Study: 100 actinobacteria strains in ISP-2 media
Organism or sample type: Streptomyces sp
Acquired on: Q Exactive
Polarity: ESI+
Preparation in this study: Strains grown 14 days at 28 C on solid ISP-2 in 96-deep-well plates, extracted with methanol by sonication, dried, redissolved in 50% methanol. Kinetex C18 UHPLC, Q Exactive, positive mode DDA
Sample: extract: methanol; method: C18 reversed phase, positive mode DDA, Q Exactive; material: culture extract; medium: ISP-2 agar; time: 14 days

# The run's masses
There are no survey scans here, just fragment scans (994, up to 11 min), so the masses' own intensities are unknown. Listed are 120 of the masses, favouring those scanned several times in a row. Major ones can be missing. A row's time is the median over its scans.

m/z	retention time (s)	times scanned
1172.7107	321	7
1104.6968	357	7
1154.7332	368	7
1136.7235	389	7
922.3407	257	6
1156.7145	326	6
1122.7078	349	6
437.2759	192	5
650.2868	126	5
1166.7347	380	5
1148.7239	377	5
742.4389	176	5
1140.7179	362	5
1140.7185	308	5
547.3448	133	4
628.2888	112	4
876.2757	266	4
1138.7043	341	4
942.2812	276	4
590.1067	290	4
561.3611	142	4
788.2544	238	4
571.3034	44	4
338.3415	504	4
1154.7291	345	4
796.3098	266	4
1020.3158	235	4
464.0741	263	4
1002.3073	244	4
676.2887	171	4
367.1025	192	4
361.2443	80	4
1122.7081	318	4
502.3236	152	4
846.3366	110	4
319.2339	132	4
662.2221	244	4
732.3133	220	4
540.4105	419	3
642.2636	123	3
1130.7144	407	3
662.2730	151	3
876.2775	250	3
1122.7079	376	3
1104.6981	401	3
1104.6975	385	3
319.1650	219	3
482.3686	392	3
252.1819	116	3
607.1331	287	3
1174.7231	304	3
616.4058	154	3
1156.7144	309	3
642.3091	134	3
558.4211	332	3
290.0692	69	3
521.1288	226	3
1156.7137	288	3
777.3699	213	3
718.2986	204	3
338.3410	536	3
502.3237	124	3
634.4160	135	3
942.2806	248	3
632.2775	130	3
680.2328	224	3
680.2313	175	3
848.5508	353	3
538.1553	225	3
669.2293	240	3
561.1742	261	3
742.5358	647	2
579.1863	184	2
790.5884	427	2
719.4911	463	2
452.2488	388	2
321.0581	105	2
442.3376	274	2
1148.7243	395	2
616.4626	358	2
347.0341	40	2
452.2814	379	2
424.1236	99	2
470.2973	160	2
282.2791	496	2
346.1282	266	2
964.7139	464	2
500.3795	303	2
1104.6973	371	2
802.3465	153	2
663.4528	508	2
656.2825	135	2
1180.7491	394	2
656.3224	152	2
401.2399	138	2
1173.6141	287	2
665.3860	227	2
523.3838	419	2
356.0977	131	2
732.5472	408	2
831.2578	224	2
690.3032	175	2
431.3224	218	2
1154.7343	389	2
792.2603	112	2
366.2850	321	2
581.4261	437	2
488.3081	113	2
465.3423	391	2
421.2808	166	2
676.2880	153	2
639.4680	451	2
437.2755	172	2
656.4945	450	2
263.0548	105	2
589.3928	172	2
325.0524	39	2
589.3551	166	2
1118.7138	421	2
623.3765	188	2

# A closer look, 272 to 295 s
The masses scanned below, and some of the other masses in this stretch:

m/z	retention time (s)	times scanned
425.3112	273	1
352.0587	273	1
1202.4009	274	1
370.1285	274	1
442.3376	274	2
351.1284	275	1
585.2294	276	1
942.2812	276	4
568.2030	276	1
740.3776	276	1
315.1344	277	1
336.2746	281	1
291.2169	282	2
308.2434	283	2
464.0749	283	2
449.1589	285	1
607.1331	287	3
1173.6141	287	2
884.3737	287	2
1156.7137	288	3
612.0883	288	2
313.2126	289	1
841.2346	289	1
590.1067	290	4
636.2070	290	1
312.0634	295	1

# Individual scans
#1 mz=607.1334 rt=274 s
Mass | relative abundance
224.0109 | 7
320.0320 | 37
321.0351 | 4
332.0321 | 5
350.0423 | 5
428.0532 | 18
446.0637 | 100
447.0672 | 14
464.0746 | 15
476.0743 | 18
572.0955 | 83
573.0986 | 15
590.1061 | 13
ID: Precursor loses NH3 to 590.1061, H2O + NH3 to 572.0955.

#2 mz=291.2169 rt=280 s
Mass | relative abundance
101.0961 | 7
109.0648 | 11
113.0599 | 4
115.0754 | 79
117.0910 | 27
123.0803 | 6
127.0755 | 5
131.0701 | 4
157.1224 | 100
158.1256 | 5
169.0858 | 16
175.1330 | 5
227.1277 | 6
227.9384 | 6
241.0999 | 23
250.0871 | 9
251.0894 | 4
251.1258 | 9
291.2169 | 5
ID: Ion C15H31O5+, likely [M+H]+ of C15H30O5; structure open. Confidence 0.93.
Peak formulas, by exact mass: 101.0961: C6H13O+ loss of C9H18O4; 109.0648: C7H9O+; 113.0599: C6H9O2+; 115.0754: C6H11O2+ loss of C9H20O3; 117.0910: C6H13O2+ loss of C9H18O3; 123.0803: C8H11O+; 127.0755: C7H11O2+; 131.0701: C6H11O3+ loss of C9H20O2; 157.1224: C9H17O2+ loss of C6H14O3; 175.1330: C9H19O3+ loss of C6H12O2; 291.2169: C15H31O5+ (precursor)

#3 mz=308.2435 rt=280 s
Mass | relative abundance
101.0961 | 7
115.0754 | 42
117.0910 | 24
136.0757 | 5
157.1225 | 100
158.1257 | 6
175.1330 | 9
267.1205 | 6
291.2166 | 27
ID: Appears at about the same time as scan 2, and together they fit one molecule, C15H30O5, as [M+H]+ there and [M+NH4]+ here. The ion is then C15H34NO5+.
Peak formulas, by exact mass: 101.0961: C6H13O+; 115.0754: C6H11O2+; 117.0910: C6H13O2+ loss of C9H21NO3; 157.1225: C9H17O2+; 175.1330: C9H19O3+ loss of C6H15NO2; 291.2166: C15H31O5+ loss of NH3

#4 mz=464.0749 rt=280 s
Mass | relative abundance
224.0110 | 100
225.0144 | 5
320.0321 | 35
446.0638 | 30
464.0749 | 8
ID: Precursor loses H2O to 446.0638. Ranked ion formulas (unconfirmed): C19H18N3O9S+ 0.33.

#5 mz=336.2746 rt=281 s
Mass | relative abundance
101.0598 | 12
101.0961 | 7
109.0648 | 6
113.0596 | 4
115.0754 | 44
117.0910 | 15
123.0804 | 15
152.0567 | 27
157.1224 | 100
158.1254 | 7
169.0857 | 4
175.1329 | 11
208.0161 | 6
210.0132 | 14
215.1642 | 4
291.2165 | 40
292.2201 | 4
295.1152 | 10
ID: Ion C17H38NO5+, likely [M+NH4]+ of C17H34O5; structure open. Confidence 0.86.
Peak formulas, by exact mass: 101.0598: C5H9O2+; 101.0961: C6H13O+; 109.0648: C7H9O+; 113.0596: C6H9O2+; 115.0754: C6H11O2+; 117.0910: C6H13O2+; 123.0804: C8H11O+; 157.1224: C9H17O2+; 169.0857: C9H13O3+; 175.1329: C9H19O3+ loss of C8H19NO2; 291.2165: C15H31O5+ loss of C2H7N

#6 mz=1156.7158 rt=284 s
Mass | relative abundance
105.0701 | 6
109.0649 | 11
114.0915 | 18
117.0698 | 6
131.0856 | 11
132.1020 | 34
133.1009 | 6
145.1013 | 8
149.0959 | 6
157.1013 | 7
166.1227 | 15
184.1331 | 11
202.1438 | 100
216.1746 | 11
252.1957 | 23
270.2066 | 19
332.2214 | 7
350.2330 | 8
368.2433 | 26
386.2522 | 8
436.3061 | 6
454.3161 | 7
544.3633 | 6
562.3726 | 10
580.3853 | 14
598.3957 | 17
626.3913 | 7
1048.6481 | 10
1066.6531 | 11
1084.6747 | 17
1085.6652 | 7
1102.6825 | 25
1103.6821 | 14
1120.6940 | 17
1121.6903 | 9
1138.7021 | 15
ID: Precursor loses H2O to 1138.7021, 2 H2O to 1120.6940, 3 H2O to 1102.6825. Low-mass fragments fit 166.1227 C10H16NO+, 157.1013 C12H13+, 145.1013 C11H13+, 133.1009 C10H13+, 132.1020 C6H14NO2+, 131.0856 C10H11+, 117.0698 C9H9+, 114.0915 C6H12NO+, 109.0649 C7H9O+, 105.0701 C8H9+.

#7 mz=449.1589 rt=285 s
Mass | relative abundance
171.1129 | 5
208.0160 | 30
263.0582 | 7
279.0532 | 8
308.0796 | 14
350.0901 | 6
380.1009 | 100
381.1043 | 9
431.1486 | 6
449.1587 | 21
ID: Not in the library, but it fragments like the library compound (Cn1cc(C2=NC(C)(C(=O)NC(C(=O)O)C3CCCN3)CO2)c2c(O)cc(Cl)cc21) offset by +14.0157 = +CH2. So [M+H]+ of C21H25ClN4O5. The scaffold is a hypothesis.
Peak formulas, by exact mass: 171.1129: C8H15N2O2+; 208.0160: C10H7ClNO2+; 263.0582: C13H12ClN2O2+ loss of C8H14N2O3; 279.0532: C13H12ClN2O3+ loss of C8H14N2O2; 308.0796: C14H15ClN3O3+ loss of C7H11NO2; 350.0901: C16H17ClN3O4+ loss of C5H9NO; 380.1009: C17H19ClN3O5+ loss of C4H7N; 431.1486: C21H24ClN4O4+ loss of H2O; 449.1587: C21H26ClN4O5+ (precursor)

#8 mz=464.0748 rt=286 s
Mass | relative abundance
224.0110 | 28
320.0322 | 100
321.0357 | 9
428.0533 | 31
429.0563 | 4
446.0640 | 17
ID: Precursor loses H2O to 446.0640, 2 H2O to 428.0533. Ranked ion formulas (unconfirmed): C25H15NNaO7+ 0.28.

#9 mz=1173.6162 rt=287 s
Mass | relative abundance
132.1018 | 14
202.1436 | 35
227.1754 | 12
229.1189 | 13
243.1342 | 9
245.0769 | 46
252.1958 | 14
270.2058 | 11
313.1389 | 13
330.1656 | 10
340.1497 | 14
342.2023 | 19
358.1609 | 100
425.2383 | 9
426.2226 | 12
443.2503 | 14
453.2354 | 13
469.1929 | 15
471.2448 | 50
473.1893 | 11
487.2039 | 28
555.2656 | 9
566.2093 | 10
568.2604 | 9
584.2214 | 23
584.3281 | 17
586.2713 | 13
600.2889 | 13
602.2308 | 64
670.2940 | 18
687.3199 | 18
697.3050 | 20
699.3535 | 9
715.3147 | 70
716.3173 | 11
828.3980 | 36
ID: Low-mass fragments fit 132.1018 C6H14NO2+.

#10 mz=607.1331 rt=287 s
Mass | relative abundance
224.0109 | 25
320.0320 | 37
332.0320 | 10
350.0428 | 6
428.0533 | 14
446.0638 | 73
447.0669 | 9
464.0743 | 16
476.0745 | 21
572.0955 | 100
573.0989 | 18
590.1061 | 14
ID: Precursor loses NH3 to 590.1061, H2O + NH3 to 572.0955. Ranked ion formulas (unconfirmed): C28H28KN2O11+ 0.26.

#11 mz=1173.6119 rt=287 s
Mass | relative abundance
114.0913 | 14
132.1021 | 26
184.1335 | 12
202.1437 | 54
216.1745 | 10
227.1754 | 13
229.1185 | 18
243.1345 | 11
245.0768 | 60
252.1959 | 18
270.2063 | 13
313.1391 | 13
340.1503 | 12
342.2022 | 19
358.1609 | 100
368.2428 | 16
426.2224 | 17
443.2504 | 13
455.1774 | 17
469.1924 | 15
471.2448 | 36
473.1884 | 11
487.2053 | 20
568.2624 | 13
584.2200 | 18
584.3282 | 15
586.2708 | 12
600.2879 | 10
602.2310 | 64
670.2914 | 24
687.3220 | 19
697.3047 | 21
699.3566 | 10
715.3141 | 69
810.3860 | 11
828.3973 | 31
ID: Low-mass fragments fit 132.1021 C6H14NO2+, 114.0913 C6H12NO+.

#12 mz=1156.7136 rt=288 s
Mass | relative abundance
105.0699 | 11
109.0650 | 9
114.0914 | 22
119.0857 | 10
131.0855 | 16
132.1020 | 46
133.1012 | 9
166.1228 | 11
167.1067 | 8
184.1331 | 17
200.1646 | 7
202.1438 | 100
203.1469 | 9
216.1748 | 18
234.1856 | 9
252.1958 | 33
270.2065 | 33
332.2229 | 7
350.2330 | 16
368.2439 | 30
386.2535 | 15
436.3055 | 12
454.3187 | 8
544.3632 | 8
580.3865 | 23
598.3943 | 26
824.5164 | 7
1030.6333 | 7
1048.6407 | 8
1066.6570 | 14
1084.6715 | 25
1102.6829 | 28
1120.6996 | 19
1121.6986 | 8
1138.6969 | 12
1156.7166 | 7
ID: Ion formula probably C63H100N3O16+. What was isolated is the M+2 isotope of that ion. Confidence 0.67.

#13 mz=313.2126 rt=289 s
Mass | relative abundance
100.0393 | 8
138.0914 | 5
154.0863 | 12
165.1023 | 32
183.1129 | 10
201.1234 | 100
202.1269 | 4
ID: Ion formula probably C16H29N2O4+. Confidence 0.64.
Peak formulas, by exact mass: 100.0393: C4H6NO2+; 138.0914: C8H12NO+ loss of C8H17NO3; 154.0863: C8H12NO2+ loss of C8H17NO2; 165.1023: C9H13N2O+ loss of C7H16O3; 183.1129: C9H15N2O2+ loss of C7H14O2; 201.1234: C9H17N2O3+ loss of C7H12O

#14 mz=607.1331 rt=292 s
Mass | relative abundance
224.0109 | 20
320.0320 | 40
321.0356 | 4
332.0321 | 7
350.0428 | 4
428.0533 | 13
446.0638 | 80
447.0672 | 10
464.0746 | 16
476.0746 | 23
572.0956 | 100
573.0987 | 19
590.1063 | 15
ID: Precursor loses NH3 to 590.1063, H2O + NH3 to 572.0956.

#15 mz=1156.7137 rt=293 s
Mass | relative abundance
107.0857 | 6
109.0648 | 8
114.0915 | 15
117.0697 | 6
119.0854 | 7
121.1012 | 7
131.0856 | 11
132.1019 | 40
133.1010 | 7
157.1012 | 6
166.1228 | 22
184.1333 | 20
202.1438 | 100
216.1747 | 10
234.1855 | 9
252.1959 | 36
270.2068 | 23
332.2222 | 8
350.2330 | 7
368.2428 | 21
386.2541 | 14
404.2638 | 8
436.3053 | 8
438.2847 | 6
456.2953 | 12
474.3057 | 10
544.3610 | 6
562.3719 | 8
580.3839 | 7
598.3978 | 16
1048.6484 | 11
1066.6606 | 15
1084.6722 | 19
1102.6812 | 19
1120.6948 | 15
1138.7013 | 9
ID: Ion formula probably C63H100N3O16+. What was isolated is the M+2 isotope of that ion. Confidence 0.68.

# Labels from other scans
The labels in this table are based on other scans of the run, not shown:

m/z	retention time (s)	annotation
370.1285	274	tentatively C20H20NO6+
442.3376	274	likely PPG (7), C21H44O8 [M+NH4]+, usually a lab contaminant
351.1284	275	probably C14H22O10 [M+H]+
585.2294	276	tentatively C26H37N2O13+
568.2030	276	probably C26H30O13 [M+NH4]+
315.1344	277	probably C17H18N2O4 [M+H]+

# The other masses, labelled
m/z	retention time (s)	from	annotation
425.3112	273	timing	probably [M+H]+ of the molecule that gives 442.3376 (likely PPG (7)), usually a lab contaminant
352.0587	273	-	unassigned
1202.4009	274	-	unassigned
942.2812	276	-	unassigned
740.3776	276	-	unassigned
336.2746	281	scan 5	probably C17H34O5 [M+NH4]+
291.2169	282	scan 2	probably C15H30O5 [M+H]+
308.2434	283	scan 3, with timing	probably [M+NH4]+ of the molecule that gives 291.2169 (C15H30O5)
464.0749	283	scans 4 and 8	unassigned
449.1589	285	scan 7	probably C21H25ClN4O5 [M+H]+
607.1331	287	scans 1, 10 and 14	unassigned
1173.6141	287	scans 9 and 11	unassigned
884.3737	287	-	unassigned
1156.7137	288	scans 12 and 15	perhaps an isotope peak of C63H100N3O16+
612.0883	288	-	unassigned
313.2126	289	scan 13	tentatively C16H29N2O4+
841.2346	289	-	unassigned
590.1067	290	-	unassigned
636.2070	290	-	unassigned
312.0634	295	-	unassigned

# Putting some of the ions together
- At 274 s, 2 masses probably come from one molecule, likely PPG (7) (C21H44O8), usually a lab contaminant: 442.3376 [M+NH4]+ and 425.3112 [M+H]+.
- At 282 s, 2 masses probably come from one molecule, C15H30O5: 291.2169 [M+H]+ and 308.2434 [M+NH4]+.